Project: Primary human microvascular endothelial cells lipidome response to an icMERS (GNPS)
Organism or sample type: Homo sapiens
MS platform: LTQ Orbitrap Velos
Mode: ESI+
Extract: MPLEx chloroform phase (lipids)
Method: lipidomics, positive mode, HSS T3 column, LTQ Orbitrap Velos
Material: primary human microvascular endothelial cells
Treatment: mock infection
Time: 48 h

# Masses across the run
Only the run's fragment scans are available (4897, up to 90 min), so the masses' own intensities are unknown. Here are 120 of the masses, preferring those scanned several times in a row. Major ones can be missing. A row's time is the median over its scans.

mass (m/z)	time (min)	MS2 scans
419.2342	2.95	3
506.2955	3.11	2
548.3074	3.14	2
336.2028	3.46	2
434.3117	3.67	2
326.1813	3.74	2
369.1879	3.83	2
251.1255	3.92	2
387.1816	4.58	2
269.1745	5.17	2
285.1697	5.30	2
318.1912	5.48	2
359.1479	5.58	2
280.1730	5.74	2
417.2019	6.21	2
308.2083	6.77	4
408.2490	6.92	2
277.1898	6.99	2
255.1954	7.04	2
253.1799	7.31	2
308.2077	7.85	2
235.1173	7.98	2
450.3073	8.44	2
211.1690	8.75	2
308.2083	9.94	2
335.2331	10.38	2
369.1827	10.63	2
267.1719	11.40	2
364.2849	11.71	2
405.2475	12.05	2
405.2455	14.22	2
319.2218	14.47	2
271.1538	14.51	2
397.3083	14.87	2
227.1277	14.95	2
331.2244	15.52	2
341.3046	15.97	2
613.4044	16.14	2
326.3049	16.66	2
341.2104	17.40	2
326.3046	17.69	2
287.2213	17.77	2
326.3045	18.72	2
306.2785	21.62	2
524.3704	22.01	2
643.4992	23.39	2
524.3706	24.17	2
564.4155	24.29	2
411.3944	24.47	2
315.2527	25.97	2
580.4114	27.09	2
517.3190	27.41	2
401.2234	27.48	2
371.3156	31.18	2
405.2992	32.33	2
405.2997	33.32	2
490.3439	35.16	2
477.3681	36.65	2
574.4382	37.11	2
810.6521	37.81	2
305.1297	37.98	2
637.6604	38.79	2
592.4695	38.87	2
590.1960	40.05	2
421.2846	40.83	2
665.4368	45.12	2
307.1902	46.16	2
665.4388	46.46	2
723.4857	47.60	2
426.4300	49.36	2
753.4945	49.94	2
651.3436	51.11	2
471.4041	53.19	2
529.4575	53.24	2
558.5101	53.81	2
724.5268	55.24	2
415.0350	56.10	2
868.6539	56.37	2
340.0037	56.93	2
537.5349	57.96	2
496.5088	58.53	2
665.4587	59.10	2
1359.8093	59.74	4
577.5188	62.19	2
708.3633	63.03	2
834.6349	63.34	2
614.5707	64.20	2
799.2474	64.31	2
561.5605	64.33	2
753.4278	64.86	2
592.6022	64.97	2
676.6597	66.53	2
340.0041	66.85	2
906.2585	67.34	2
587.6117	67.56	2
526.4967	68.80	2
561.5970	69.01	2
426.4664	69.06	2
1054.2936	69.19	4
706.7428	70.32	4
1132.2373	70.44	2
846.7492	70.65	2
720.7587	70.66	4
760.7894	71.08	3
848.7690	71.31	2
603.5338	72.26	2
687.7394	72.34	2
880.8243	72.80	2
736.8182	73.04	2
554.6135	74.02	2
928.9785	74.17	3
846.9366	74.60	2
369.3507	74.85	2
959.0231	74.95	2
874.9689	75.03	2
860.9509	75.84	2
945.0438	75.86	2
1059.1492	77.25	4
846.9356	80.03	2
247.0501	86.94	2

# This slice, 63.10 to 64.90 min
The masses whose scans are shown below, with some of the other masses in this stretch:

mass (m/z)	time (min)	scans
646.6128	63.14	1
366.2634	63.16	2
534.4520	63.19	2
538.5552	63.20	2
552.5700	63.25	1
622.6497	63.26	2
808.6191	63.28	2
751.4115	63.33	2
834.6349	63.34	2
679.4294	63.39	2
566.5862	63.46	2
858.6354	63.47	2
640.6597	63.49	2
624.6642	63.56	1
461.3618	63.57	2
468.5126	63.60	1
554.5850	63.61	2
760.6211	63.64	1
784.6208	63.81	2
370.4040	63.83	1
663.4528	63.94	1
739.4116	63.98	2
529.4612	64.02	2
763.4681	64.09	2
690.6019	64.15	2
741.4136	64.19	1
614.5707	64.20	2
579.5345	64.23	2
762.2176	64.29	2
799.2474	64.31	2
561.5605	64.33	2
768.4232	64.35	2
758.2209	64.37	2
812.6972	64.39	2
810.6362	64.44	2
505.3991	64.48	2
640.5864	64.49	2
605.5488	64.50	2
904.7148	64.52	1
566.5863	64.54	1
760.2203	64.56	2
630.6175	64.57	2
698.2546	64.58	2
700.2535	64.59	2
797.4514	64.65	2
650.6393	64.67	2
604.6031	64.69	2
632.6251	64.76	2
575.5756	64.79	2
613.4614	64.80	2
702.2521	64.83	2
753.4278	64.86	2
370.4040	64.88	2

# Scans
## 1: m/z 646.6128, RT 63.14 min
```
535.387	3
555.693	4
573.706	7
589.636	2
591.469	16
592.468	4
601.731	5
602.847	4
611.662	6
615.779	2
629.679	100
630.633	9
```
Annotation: Likely inorganic or metal-containing ion. (p = 0.65)

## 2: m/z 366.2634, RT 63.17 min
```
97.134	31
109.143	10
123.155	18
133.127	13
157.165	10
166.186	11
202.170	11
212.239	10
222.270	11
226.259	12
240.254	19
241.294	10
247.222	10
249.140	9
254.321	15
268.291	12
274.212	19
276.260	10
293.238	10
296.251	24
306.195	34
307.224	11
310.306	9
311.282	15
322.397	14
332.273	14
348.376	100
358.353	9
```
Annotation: Tentative composition C21H36NO4+. A better scan would help confirm this. Some main peaks are unassigned, so the spectrum may be mixed.

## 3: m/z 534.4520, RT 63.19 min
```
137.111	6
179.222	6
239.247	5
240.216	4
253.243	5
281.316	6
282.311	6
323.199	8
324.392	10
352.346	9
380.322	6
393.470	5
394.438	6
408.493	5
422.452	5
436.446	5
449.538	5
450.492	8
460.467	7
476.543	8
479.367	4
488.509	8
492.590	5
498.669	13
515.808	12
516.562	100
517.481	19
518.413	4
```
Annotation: Ion formula C33H60NO4+; adduct and structure open. A better scan would help confirm this.

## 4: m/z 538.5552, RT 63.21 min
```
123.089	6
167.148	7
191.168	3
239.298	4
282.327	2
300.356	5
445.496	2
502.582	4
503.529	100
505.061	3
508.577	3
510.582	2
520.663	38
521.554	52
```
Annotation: Tentative composition C35H72NO2+.

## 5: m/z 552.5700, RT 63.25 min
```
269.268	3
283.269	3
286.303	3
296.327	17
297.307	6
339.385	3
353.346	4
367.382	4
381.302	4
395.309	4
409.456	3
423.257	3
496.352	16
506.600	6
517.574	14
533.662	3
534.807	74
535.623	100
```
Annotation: Tentative composition C36H74NO2+. A better scan would help confirm this.

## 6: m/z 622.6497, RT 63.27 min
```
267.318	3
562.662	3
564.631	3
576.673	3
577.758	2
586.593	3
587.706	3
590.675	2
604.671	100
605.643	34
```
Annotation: Likely inorganic or metal-containing ion. (p = 0.65)

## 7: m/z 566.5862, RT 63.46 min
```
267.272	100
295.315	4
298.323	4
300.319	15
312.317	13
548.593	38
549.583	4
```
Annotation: Tentative composition C37H76NO2+. A better scan would help confirm this. Some main peaks are unassigned, so the spectrum may be mixed.

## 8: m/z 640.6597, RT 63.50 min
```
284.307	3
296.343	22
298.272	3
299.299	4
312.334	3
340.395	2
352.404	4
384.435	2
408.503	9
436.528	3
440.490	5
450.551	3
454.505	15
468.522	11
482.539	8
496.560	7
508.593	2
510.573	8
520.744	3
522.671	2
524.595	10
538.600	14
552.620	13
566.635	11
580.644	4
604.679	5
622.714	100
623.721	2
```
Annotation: Likely inorganic or metal-containing ion. (p = 0.65)

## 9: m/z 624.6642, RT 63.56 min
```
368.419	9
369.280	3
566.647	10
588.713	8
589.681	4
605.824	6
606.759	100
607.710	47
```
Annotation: Ion formula C41H86NO2+; adduct and structure open. A better scan would help confirm this.

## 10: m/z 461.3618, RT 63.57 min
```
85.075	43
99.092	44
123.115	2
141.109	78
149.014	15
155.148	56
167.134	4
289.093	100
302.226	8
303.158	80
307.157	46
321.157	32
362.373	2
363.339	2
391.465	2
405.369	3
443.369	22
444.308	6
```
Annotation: Ion formula C29H49O4+; adduct and structure open. A better scan would help confirm this. Some main peaks are unassigned, so the spectrum may be mixed.

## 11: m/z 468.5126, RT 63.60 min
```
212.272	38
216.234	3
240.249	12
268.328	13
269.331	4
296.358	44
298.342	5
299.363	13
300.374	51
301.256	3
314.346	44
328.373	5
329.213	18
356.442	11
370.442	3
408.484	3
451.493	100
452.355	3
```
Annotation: Tentative composition C31H66NO+. A better scan would help confirm this. Some main peaks are unassigned, so the spectrum may be mixed.

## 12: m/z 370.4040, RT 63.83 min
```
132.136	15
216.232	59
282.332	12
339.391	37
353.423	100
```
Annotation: Tentative composition C24H52NO+.

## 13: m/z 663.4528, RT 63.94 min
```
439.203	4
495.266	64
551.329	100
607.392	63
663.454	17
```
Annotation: Likely Tris(2,4-di-tert-butylphenyl)phosphate, CC(C)(C)c1ccc(OP(=O)(Oc2ccc(C(C)(C)C)cc2C(C)(C)C)Oc2ccc(C(C)(C)C)cc2C(C)(C)C)c(C(C)(C)C)c1 or a close isomer (C42H63O4P, [M+H]+). (p = 0.75). Likely class: Organic phosphoric acids and derivatives.
Possible structures for C42H63O4P [M+H]+ (probability): 0.40 Tris(2,4-di-tert-butylphenyl)phosphate, CC(C)(C)c1ccc(OP(=O)(Oc2ccc(C(C)(C)C)cc2C(C)(C)C)Oc2ccc(C(C)(C)C)cc2C(C)(C)C)c(C(C)(C)C)c1 | 0.04 tris(3,5-ditert-butylphenyl) phosphate, CC(C)(C)c1cc(OP(=O)(Oc2cc(C(C)(C)C)cc(C(C)(C)C)c2)Oc2cc(C(C)(C)C)cc(C(C)(C)C)c2)cc(C(C)(C)C)c1 | 0.56 other
Annotated peaks: 663.454 C42H64O4P+ precursor | 607.392 C38H56O4P+ loss of C4H8 | 551.329 C34H48O4P+ loss of C8H16 | 495.266 C30H40O4P+ loss of C12H24

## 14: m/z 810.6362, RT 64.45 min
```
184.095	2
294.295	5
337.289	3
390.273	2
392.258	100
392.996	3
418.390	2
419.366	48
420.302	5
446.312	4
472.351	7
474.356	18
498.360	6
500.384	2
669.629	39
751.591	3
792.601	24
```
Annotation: Tentative composition C47H89NO7P+. (p = 0.68). Likely class: Glycerophospholipids.
Annotated peaks: 792.601 C47H85O7P+• | 669.629 C42H86O3P+ loss of C5H3NO4

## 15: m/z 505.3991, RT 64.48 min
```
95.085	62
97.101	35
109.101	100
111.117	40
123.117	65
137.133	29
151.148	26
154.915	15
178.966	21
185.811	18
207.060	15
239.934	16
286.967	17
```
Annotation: Likely siloxane background ion. A better scan would help confirm this. (p = 0.93)

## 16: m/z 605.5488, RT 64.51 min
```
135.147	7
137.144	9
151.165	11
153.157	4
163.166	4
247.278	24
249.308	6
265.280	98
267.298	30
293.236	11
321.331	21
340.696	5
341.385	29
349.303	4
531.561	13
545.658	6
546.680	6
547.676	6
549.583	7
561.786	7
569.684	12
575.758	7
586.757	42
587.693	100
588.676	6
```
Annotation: Ion formula C39H73O4+; adduct and structure open. A better scan would help confirm this.

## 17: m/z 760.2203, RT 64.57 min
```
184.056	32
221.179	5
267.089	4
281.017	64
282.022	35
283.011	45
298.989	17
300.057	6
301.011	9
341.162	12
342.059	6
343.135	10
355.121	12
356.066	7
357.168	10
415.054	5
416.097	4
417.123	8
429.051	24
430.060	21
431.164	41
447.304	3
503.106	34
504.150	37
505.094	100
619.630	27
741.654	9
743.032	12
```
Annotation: Likely siloxane background ion. A better scan would help confirm this. (p = 0.93)

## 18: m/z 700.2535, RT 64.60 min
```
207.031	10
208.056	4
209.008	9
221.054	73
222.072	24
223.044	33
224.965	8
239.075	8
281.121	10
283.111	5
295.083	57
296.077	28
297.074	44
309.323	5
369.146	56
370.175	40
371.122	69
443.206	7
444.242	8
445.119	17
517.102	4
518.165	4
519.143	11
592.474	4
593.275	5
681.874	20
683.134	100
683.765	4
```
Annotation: Likely siloxane background ion. A better scan would help confirm this. (p = 0.93)

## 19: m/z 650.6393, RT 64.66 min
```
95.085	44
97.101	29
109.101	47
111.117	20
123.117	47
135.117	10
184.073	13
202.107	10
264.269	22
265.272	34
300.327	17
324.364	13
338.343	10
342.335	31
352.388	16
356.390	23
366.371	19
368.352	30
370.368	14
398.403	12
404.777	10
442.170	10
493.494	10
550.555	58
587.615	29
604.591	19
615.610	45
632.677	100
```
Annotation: By mass alone: 135.117 C10H15+, 123.117 C9H15+, 111.117 C8H15+, 109.101 C8H13+, 97.101 C7H13+, 95.085 C7H11+.

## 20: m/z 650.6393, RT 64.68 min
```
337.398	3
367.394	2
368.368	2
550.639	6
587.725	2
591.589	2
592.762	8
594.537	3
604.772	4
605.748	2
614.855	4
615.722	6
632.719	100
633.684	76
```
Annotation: Likely inorganic or metal-containing ion. (p = 0.65)

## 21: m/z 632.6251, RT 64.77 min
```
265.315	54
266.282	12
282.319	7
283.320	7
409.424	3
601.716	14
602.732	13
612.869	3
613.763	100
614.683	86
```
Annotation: Likely inorganic or metal-containing ion. (p = 0.80)

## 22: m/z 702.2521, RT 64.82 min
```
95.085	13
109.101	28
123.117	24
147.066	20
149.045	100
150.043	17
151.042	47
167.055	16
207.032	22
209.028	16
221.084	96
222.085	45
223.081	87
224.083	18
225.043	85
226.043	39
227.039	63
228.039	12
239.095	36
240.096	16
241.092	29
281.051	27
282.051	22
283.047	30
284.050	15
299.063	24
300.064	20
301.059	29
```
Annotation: By mass alone: 123.117 C9H15+, 109.101 C8H13+, 95.085 C7H11+.

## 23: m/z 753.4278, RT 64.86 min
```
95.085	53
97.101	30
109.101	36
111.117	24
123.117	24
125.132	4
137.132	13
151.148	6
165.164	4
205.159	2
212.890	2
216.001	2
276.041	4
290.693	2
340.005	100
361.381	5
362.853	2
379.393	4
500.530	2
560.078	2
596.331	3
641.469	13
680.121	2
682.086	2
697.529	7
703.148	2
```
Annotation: By mass alone: 151.148 C11H19+, 137.132 C10H17+, 123.117 C9H15+, 111.117 C8H15+, 109.101 C8H13+, 97.101 C7H13+, 95.085 C7H11+.

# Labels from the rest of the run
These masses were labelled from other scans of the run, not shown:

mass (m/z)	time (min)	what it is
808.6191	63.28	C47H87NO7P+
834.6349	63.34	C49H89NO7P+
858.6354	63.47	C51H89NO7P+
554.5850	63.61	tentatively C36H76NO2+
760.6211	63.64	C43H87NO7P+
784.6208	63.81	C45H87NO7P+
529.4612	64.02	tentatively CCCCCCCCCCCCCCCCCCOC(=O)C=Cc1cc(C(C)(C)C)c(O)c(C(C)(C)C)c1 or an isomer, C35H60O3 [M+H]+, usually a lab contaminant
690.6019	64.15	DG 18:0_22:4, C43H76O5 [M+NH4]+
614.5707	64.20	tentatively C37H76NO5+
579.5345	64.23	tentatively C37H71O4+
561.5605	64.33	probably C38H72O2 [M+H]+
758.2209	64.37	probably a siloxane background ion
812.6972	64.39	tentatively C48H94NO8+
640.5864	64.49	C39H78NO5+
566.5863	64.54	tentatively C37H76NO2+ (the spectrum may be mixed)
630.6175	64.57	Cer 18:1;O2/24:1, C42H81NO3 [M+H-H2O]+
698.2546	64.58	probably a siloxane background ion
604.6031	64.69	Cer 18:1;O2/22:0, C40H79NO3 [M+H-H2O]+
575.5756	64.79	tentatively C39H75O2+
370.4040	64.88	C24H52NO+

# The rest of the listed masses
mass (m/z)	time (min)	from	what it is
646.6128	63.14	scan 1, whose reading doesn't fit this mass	unassigned
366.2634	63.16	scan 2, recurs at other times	tentatively C21H36NO4+ (the spectrum may be mixed) (perhaps background, or a peak's tail)
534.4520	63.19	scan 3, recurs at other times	probably C33H60NO4+ (perhaps background, or a peak's tail)
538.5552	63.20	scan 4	tentatively C35H72NO2+
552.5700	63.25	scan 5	tentatively C36H74NO2+
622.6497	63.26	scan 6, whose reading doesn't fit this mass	unassigned
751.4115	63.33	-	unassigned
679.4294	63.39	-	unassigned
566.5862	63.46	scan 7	tentatively C37H76NO2+ (the spectrum may be mixed)
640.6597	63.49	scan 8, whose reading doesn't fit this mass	unassigned
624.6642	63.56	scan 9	probably C41H86NO2+
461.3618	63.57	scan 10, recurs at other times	probably C29H49O4+ (the spectrum may be mixed) (perhaps background, or a peak's tail)
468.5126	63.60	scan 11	tentatively C31H66NO+ (the spectrum may be mixed)
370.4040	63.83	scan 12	tentatively C24H52NO+
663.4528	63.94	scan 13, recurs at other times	likely Tris(2,4-di-tert-butylphenyl)phosphate or an isomer, C42H63O4P [M+H]+, usually a lab contaminant (perhaps background, or a peak's tail)
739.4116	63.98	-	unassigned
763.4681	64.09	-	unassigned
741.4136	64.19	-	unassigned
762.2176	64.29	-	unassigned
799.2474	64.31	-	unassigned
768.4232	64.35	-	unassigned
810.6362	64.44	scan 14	tentatively C47H89NO7P+
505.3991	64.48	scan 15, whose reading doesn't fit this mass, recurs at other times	unassigned (perhaps background, or a peak's tail)
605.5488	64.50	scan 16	probably C39H73O4+
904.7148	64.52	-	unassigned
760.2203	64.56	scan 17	probably a siloxane background ion
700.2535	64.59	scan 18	probably a siloxane background ion
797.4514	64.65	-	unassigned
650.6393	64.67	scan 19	unassigned
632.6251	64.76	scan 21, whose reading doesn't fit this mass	unassigned
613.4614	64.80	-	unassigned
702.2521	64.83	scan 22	unassigned
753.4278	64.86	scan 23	unassigned